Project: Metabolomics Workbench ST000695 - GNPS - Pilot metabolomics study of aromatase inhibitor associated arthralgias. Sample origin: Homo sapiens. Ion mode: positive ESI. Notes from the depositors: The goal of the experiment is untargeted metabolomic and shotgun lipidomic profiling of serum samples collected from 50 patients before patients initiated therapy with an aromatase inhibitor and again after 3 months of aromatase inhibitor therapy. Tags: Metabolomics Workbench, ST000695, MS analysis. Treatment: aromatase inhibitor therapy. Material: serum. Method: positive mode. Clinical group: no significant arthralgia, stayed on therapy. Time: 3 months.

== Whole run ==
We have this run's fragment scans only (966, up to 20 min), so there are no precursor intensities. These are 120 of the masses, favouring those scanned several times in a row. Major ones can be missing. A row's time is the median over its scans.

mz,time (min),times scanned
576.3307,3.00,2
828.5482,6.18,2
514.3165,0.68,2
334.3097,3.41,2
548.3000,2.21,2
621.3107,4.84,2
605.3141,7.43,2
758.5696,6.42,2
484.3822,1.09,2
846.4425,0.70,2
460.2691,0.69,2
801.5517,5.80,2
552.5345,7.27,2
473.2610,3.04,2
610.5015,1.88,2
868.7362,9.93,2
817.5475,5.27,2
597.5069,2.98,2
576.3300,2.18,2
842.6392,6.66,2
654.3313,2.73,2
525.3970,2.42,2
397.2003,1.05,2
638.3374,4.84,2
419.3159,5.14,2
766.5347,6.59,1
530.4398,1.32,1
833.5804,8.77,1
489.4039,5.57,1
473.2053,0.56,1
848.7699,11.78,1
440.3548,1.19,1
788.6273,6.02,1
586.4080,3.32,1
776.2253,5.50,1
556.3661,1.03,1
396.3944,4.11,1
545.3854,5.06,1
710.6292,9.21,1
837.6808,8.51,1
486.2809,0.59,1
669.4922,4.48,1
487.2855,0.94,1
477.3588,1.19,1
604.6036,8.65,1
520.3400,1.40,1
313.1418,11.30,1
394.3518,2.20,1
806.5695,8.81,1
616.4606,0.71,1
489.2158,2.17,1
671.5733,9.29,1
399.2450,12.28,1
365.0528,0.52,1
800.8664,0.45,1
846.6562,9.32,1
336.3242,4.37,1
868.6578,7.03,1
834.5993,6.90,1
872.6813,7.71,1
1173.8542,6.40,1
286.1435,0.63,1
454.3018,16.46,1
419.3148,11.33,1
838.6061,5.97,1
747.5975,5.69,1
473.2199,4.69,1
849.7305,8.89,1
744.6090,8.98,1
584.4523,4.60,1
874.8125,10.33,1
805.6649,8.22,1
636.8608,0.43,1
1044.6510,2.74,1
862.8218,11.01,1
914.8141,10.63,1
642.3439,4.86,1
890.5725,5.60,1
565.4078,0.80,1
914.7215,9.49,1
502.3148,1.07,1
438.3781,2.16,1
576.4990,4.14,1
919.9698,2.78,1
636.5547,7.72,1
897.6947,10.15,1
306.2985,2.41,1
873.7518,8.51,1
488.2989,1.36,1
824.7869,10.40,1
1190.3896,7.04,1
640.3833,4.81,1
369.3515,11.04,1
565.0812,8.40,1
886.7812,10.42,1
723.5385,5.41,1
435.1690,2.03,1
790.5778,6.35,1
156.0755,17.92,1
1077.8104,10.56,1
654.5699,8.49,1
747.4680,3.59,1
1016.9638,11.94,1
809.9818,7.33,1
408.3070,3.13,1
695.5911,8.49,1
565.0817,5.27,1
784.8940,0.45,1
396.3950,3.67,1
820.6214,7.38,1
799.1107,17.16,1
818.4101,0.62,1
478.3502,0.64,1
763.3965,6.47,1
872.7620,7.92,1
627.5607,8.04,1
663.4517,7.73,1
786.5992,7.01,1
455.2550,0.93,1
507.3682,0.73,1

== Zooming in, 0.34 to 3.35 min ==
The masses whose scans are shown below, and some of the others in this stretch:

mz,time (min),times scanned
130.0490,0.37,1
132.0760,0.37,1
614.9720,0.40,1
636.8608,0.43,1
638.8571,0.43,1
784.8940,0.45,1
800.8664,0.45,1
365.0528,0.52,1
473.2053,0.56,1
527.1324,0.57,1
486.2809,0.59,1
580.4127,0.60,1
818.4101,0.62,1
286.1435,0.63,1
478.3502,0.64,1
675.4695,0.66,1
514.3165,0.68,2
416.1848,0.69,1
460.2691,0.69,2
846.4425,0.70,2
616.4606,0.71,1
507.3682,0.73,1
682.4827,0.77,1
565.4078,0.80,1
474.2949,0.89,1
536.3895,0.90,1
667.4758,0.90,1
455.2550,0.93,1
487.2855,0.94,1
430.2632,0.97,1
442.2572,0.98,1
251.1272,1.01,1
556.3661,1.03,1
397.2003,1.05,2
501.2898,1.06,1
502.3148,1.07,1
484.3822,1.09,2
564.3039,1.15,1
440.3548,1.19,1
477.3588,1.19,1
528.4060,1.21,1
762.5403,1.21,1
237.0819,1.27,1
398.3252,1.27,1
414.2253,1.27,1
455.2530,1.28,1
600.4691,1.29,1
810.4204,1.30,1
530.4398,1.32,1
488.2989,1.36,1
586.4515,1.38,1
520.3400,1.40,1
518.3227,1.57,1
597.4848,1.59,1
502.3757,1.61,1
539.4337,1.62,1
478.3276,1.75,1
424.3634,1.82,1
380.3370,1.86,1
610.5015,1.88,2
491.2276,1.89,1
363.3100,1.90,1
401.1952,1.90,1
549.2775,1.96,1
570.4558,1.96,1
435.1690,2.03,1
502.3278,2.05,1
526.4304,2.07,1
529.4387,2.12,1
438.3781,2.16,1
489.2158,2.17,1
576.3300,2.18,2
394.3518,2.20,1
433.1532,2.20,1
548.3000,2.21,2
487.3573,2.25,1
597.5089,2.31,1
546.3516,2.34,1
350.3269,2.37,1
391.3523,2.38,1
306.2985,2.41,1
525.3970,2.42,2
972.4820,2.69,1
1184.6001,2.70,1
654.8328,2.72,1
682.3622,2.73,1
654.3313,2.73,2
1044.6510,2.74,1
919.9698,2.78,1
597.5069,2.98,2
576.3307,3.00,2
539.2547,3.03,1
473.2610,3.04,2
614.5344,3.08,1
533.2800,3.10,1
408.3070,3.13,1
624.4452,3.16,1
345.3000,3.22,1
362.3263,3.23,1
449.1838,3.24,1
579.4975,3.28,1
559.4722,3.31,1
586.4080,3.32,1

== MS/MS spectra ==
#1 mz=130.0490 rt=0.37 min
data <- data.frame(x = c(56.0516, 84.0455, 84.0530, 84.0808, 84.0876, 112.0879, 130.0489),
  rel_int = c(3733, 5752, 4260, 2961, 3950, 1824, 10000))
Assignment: C5H8NO3+; most likely C5H7NO3 as [M+H]+. No structure assigned.

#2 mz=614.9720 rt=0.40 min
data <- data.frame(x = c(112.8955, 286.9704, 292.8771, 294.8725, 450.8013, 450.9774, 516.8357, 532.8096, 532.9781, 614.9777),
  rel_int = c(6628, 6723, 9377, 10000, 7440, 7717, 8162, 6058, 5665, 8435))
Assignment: Reads as inorganic or metal-containing ion.

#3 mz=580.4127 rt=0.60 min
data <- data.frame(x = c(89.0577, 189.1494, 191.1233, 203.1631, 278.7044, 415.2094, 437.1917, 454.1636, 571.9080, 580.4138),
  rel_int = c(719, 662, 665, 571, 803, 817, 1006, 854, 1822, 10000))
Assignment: No formula scored well. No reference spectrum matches.

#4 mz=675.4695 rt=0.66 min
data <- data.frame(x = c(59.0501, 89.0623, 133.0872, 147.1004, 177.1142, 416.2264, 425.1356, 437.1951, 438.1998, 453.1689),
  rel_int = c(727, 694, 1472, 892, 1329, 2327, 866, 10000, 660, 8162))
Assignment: Fragments with one fitting formula: 133.0872 C6H13O3+, 59.0501 C3H7O+. No formula scored well. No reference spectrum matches.

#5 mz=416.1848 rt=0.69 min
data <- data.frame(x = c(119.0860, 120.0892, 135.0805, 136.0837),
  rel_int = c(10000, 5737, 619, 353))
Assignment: Fragments with one fitting formula: 119.0860 C9H11+. Candidate ion formulas, none certain: C18H30N3O6S+, score 0.11. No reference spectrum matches.

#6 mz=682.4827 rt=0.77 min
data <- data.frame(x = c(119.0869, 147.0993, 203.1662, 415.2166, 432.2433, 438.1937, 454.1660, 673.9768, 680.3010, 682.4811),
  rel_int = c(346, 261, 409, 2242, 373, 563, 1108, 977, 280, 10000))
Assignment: Fragments with one fitting formula: 119.0869 C9H11+. No formula scored well. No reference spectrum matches.

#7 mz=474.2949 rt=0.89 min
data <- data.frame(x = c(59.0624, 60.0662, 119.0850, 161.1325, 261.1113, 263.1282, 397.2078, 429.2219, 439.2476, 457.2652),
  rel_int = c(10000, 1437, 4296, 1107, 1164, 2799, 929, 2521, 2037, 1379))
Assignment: Fragments with one fitting formula: 161.1325 C12H17+. No formula scored well. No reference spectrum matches.

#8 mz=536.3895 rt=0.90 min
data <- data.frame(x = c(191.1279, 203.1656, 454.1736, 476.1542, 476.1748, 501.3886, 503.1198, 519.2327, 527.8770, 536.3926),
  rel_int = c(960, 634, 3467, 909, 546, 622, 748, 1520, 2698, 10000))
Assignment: No formula scored well. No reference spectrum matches.

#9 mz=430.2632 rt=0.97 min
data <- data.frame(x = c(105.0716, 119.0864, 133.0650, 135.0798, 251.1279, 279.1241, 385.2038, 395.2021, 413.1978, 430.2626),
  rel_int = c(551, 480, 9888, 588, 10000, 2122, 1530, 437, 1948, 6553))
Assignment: Candidate ion formulas, none certain: C22H40NO5S+, score 0.09. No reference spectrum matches.

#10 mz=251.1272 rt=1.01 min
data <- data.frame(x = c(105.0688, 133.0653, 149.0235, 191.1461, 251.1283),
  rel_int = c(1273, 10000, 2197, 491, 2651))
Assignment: C14H19O4+; most likely C14H18O4 as [M+H]+. No structure assigned. Likely class: Benzene and substituted derivatives.
Annotated peaks:
  133.0653: C9H9O+
  149.0235: C8H5O3+
  251.1283: precursor

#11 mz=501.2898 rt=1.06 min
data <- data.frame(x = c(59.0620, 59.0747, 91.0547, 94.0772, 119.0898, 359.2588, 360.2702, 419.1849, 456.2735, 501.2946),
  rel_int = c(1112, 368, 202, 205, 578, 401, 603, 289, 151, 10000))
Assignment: Losses from the precursor: C2H8NO4P to 360.2702. Fragments with one fitting formula: 91.0547 C7H7+. Often a marker: 91.0547 (benzyl or tropylium); isomers are possible. No formula scored well. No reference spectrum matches.

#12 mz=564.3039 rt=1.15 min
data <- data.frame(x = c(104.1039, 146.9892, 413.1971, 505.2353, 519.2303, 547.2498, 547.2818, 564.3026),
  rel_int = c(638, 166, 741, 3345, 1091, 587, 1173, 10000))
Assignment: Losses from the precursor: NH3 to 547.2818, C3H9N to 505.2353. No formula scored well. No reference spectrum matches.

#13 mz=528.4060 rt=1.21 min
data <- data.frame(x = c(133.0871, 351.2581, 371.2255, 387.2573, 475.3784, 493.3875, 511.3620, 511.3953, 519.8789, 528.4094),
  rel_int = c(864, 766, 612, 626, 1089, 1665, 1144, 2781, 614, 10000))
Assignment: Tentative composition C26H58NO9+. A better scan would help confirm this.

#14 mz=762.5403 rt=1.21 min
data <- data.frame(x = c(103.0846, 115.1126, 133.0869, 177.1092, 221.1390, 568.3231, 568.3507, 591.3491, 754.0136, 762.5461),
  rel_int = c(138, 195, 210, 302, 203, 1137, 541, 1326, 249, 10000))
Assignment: Fragments with one fitting formula: 133.0869 C6H13O3+, 115.1126 C7H15O+. Often a marker: 133.0869 (polyethylene glycol unit); isomers are possible. No formula scored well. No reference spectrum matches.

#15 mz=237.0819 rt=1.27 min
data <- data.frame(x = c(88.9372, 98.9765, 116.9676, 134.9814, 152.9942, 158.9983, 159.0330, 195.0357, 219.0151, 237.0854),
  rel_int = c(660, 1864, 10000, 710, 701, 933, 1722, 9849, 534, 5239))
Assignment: Reads as inorganic or metal-containing ion.

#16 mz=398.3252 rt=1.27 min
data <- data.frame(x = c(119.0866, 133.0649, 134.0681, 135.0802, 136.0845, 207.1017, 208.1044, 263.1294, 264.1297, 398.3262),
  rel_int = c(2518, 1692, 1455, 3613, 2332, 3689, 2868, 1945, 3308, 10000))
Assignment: Tentative composition C23H44NO4+.

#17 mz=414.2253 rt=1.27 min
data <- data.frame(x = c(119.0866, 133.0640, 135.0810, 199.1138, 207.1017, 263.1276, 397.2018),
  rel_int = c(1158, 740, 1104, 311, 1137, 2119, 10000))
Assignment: C24H32NO5+; most likely C24H28O5 as [M+NH4]+. No structure assigned.
Annotated peaks:
  119.0866: C9H11+
  135.0810: C9H11O+
  207.1017: C12H15O3+
  263.1276: C15H19O4+
  397.2018: C24H29O5+ (NH3 lost)

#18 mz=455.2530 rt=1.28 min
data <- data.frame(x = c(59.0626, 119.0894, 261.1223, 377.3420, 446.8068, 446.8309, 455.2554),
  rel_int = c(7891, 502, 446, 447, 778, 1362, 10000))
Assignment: Composition C26H35N2O5+; not identified further. This ion alone may not settle the call.

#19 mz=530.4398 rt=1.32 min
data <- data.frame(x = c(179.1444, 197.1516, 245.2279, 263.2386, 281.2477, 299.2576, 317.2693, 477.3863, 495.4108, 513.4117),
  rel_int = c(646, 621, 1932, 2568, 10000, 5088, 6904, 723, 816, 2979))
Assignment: C30H60NO6+; most likely C30H56O6 as [M+NH4]+. No structure assigned.
Annotated peaks:
  179.1444: C12H19O+
  245.2279: C18H29+
  263.2386: C18H31O+
  281.2477: C18H33O2+
  299.2576: C18H35O3+
  317.2693: C18H37O4+

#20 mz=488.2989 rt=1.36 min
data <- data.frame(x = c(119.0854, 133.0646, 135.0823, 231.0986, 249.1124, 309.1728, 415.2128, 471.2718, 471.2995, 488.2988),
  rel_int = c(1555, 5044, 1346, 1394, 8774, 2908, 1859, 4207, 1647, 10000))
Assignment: Tentative composition C28H42NO6+.
Annotated peaks:
  119.0854: C9H11+
  133.0646: C9H9O+
  249.1124: C14H17O4+
  309.1728: C20H23NO2+•
  415.2128: C24H31O6+ (C4H11N lost)
  471.2995: C28H41NO5+•
  488.2988: precursor

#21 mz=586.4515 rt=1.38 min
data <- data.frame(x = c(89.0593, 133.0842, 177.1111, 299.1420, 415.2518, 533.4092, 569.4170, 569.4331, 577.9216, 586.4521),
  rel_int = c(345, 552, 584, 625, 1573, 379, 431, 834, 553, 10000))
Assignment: Composition C29H64NO10+; not identified further. A better scan would help confirm this.

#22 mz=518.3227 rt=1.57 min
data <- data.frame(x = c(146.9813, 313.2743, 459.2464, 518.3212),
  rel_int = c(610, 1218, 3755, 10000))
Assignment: Composition C24H50NNaO7P+; not identified further.

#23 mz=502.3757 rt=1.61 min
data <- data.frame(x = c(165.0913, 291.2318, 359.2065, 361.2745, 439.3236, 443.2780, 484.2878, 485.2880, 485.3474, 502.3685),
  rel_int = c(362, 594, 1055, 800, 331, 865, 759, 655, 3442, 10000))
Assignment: No formula scored well. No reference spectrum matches.

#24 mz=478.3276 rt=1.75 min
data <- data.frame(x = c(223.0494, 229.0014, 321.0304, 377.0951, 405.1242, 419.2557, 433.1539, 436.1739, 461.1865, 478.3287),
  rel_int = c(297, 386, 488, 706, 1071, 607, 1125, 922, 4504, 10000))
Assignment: Composition C24H49NO6P+; not identified further. This ion alone may not settle the call.

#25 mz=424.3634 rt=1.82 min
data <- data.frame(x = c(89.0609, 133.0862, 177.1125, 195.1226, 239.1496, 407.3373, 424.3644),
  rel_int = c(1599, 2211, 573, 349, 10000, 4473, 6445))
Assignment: Likely Laureth-5, CCCCCCCCCCCCOCCOCCOCCOCCOCCO or a close isomer (C22H46O6, [M+NH4]+). Likely class: Organooxygen compounds.
Annotated peaks:
  239.1496: C10H23O6+
  407.3373: C22H47O6+ (NH3 lost)
  424.3644: precursor

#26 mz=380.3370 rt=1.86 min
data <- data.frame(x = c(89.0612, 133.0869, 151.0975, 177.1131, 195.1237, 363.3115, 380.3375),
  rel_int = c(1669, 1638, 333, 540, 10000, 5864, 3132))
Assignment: Likely 3,6,9,12-Tetraoxatetracosan-1-ol, CCCCCCCCCCCCOCCOCCOCCOCCO or a close isomer (C20H42O5, [M+NH4]+). Likely class: Organooxygen compounds.
Annotated peaks:
  195.1237: C8H19O5+
  363.3115: C20H43O5+ (NH3 lost)
  380.3375: precursor

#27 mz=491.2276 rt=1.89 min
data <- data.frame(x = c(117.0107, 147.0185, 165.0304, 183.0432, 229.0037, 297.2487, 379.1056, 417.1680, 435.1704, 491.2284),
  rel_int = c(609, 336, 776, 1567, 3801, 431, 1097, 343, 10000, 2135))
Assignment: Tentative composition C23H41O7P2+. Likely class: Benzene and substituted derivatives.
Annotated peaks:
  229.0037: C5H11O6P2+
  379.1056: C15H25O7P2+
  435.1704: C19H33O7P2+ (C4H8 lost)
  491.2284: precursor

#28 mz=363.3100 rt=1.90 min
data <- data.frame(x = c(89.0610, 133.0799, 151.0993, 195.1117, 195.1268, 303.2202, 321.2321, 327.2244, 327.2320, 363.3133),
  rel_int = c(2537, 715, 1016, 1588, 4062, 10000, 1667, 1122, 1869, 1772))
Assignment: Elutes with scan 26, and the two masses fit one molecule, C20H42O5, as [M+NH4]+ there and [M+H]+ here. That would make the ion C20H43O5+.

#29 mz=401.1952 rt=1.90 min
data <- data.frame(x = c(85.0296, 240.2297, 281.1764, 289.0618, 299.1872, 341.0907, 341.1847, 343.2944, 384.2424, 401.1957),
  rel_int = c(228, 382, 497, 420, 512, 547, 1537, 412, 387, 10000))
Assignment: Fragments with one fitting formula: 85.0296 C4H5O2+. No formula scored well. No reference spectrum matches.

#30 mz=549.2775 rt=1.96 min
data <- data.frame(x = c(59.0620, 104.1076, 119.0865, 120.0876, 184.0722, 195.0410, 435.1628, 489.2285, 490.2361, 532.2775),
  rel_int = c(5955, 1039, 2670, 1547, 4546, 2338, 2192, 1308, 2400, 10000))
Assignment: Fragments with one fitting formula: 119.0865 C9H11+, 104.1076 C5H14NO+. No formula scored well. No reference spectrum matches.

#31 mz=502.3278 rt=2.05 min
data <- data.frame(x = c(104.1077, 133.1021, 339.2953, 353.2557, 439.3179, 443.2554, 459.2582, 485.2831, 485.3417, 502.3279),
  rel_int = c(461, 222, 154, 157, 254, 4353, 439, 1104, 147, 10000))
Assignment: A weak lead: LPC O-16:1, C24H50NO6P, [M+Na]+. A better scan would help confirm this.
Annotated peaks:
  104.1077: C5H14NO+
  133.1021: C10H13+
  439.3179: C22H48O6P+ (C2H2NNa lost)
  443.2554: C21H41NaO6P+ (C3H9N lost)
  502.3279: precursor

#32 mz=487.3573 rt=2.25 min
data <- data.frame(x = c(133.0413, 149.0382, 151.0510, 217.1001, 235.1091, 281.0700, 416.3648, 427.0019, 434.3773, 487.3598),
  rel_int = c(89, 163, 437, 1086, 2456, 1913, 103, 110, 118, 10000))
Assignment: Tentative composition C25H52NaO7+. This ion alone may not settle the call.

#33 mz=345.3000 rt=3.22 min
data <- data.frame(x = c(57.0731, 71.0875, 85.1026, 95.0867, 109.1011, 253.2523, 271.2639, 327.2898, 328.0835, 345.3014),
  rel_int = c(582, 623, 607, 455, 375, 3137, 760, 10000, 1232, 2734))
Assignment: A weak lead: MG 17:0, C20H40O4, [M+H]+.
Annotated peaks:
  95.0867: C7H11+
  253.2523: C17H33O+ (C3H8O3 lost)
  271.2639: C17H35O2+ (C3H6O2 lost)
  327.2898: C20H39O3+ (H2O lost)
  345.3014: precursor

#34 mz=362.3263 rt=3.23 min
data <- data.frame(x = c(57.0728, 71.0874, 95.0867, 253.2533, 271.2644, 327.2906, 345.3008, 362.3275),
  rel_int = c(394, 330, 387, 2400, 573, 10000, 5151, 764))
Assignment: Appears at about the same time as scan 33, and the two masses fit one molecule, C20H40O4, as [M+H]+ there and [M+NH4]+ here. Likely the lipid MG 17:0 (C20H40O4, [M+NH4]+).
Annotated peaks:
  253.2533: C17H33O+
  271.2644: C17H35O2+ (C3H9NO2 lost)
  327.2906: C20H39O3+ (H2O + NH3 lost)
  345.3008: C20H41O4+ (NH3 lost)
  362.3275: precursor

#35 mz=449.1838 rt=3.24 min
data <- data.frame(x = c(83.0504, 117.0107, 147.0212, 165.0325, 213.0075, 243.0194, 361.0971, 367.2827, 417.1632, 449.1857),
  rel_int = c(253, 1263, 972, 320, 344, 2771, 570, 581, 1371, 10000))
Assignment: Tentative composition C20H35O7P2+.
Annotated peaks:
  83.0504: C5H7O+
  147.0212: C5H8O3P+
  165.0325: C5H10O4P+
  213.0075: C5H11O5P2+
  243.0194: C6H13O6P2+
  361.0971: C15H23O6P2+ (C5H12O lost)
  449.1857: precursor

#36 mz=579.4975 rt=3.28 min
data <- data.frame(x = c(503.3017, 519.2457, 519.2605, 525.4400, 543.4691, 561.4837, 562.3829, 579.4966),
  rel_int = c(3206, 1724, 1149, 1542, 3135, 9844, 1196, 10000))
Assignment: Tentative composition C36H67O5+. A better scan would help confirm this.

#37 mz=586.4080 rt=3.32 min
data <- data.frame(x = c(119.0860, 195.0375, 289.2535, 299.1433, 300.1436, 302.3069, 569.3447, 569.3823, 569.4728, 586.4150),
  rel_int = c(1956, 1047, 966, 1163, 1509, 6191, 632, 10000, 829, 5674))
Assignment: Losses from the precursor: NH3 to 569.3823. Fragments with one fitting formula: 119.0860 C9H11+. No formula scored well. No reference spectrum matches.

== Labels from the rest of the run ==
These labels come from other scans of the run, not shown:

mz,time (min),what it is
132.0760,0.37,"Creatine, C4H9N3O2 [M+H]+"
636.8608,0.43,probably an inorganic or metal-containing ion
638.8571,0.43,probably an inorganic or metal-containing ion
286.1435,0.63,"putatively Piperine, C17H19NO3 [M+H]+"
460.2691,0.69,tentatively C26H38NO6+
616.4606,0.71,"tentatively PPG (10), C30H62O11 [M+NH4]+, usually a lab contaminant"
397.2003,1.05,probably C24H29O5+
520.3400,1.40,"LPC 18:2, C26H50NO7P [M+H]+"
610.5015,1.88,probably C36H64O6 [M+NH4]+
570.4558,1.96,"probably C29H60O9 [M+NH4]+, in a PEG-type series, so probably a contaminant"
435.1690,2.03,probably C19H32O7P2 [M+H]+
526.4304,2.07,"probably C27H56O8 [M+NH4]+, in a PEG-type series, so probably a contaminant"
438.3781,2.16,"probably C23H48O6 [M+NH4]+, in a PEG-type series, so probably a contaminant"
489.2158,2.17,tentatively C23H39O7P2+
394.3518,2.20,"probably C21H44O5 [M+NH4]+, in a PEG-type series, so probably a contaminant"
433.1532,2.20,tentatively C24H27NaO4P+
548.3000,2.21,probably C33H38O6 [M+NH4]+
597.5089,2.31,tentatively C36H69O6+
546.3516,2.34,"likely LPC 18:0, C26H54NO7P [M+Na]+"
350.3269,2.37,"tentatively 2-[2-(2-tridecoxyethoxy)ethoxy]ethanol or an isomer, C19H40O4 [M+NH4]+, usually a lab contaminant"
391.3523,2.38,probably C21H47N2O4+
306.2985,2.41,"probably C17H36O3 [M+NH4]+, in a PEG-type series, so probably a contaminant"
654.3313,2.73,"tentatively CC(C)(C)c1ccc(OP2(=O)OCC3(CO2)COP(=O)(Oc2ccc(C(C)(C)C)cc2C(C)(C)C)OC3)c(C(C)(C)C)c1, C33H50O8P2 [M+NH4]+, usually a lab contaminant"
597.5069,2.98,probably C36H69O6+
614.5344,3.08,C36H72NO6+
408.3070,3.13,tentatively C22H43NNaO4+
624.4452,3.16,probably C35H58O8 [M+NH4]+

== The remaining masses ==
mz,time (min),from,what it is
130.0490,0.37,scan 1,probably C5H7NO3 [M+H]+
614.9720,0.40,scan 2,probably an inorganic or metal-containing ion
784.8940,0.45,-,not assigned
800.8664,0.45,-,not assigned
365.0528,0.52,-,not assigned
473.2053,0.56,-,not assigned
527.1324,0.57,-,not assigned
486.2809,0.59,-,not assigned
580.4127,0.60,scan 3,not assigned
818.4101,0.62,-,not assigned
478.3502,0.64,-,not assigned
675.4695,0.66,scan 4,not assigned
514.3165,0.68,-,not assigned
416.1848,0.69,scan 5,not assigned
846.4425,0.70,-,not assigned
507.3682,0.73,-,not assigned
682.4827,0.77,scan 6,not assigned
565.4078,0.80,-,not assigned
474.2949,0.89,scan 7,not assigned
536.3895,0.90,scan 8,not assigned
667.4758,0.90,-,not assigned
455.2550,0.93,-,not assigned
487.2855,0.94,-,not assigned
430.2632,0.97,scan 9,not assigned
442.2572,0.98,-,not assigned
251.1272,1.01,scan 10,probably C14H18O4 [M+H]+
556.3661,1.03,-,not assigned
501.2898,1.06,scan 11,not assigned
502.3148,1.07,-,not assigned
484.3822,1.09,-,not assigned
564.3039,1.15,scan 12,not assigned
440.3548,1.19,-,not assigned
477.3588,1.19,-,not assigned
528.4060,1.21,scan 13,tentatively C26H58NO9+
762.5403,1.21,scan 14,not assigned
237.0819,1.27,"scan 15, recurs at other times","probably an inorganic or metal-containing ion (perhaps background, or a peak's tail)"
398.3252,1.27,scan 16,tentatively C23H44NO4+
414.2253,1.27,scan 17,probably C24H28O5 [M+NH4]+
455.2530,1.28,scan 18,probably C26H35N2O5+
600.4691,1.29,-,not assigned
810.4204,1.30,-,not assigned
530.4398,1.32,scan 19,probably C30H56O6 [M+NH4]+
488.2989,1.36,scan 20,tentatively C28H42NO6+
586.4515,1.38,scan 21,probably C29H64NO10+
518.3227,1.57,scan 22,probably C24H50NNaO7P+
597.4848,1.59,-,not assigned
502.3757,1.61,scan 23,not assigned
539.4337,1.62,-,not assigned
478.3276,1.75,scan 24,probably C24H49NO6P+
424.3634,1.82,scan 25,"likely Laureth-5 or an isomer, C22H46O6 [M+NH4]+, usually a lab contaminant"
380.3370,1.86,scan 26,"likely 3,6,9,12-Tetraoxatetracosan-1-ol or an isomer, C20H42O5 [M+NH4]+, usually a lab contaminant"
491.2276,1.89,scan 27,tentatively C23H41O7P2+
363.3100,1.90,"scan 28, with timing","probably [M+H]+ of the molecule that gives 380.3370 (likely 3,6,9,12-Tetraoxatetracosan-1-ol or an isomer), usually a lab contaminant"
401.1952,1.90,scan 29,not assigned
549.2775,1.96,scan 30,not assigned
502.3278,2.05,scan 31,"tentatively LPC O-16:1, C24H50NO6P [M+Na]+"
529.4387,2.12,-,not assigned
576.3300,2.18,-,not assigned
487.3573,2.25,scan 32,tentatively C25H52NaO7+
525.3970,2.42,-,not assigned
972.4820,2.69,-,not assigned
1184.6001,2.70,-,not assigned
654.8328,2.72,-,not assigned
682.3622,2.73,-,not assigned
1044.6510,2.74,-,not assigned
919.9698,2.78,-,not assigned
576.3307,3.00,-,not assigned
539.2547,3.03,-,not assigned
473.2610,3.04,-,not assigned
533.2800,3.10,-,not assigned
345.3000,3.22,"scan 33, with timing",probably [M+H]+ of the molecule that gives 362.3263 (likely MG 17:0)
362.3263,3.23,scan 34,"likely MG 17:0, C20H40O4 [M+NH4]+"
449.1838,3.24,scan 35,tentatively C20H35O7P2+
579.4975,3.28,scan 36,tentatively C36H67O5+
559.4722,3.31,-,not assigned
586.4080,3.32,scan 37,not assigned

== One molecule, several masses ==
- At 1.86 min, 2 masses probably come from one molecule, likely 3,6,9,12-Tetraoxatetracosan-1-ol or an isomer (C20H42O5), usually a lab contaminant: 380.3370 [M+NH4]+ and 363.3100 [M+H]+.
- At 3.23 min, 2 masses probably come from one molecule, likely MG 17:0 (C20H40O4): 362.3263 [M+NH4]+ and 345.3000 [M+H]+.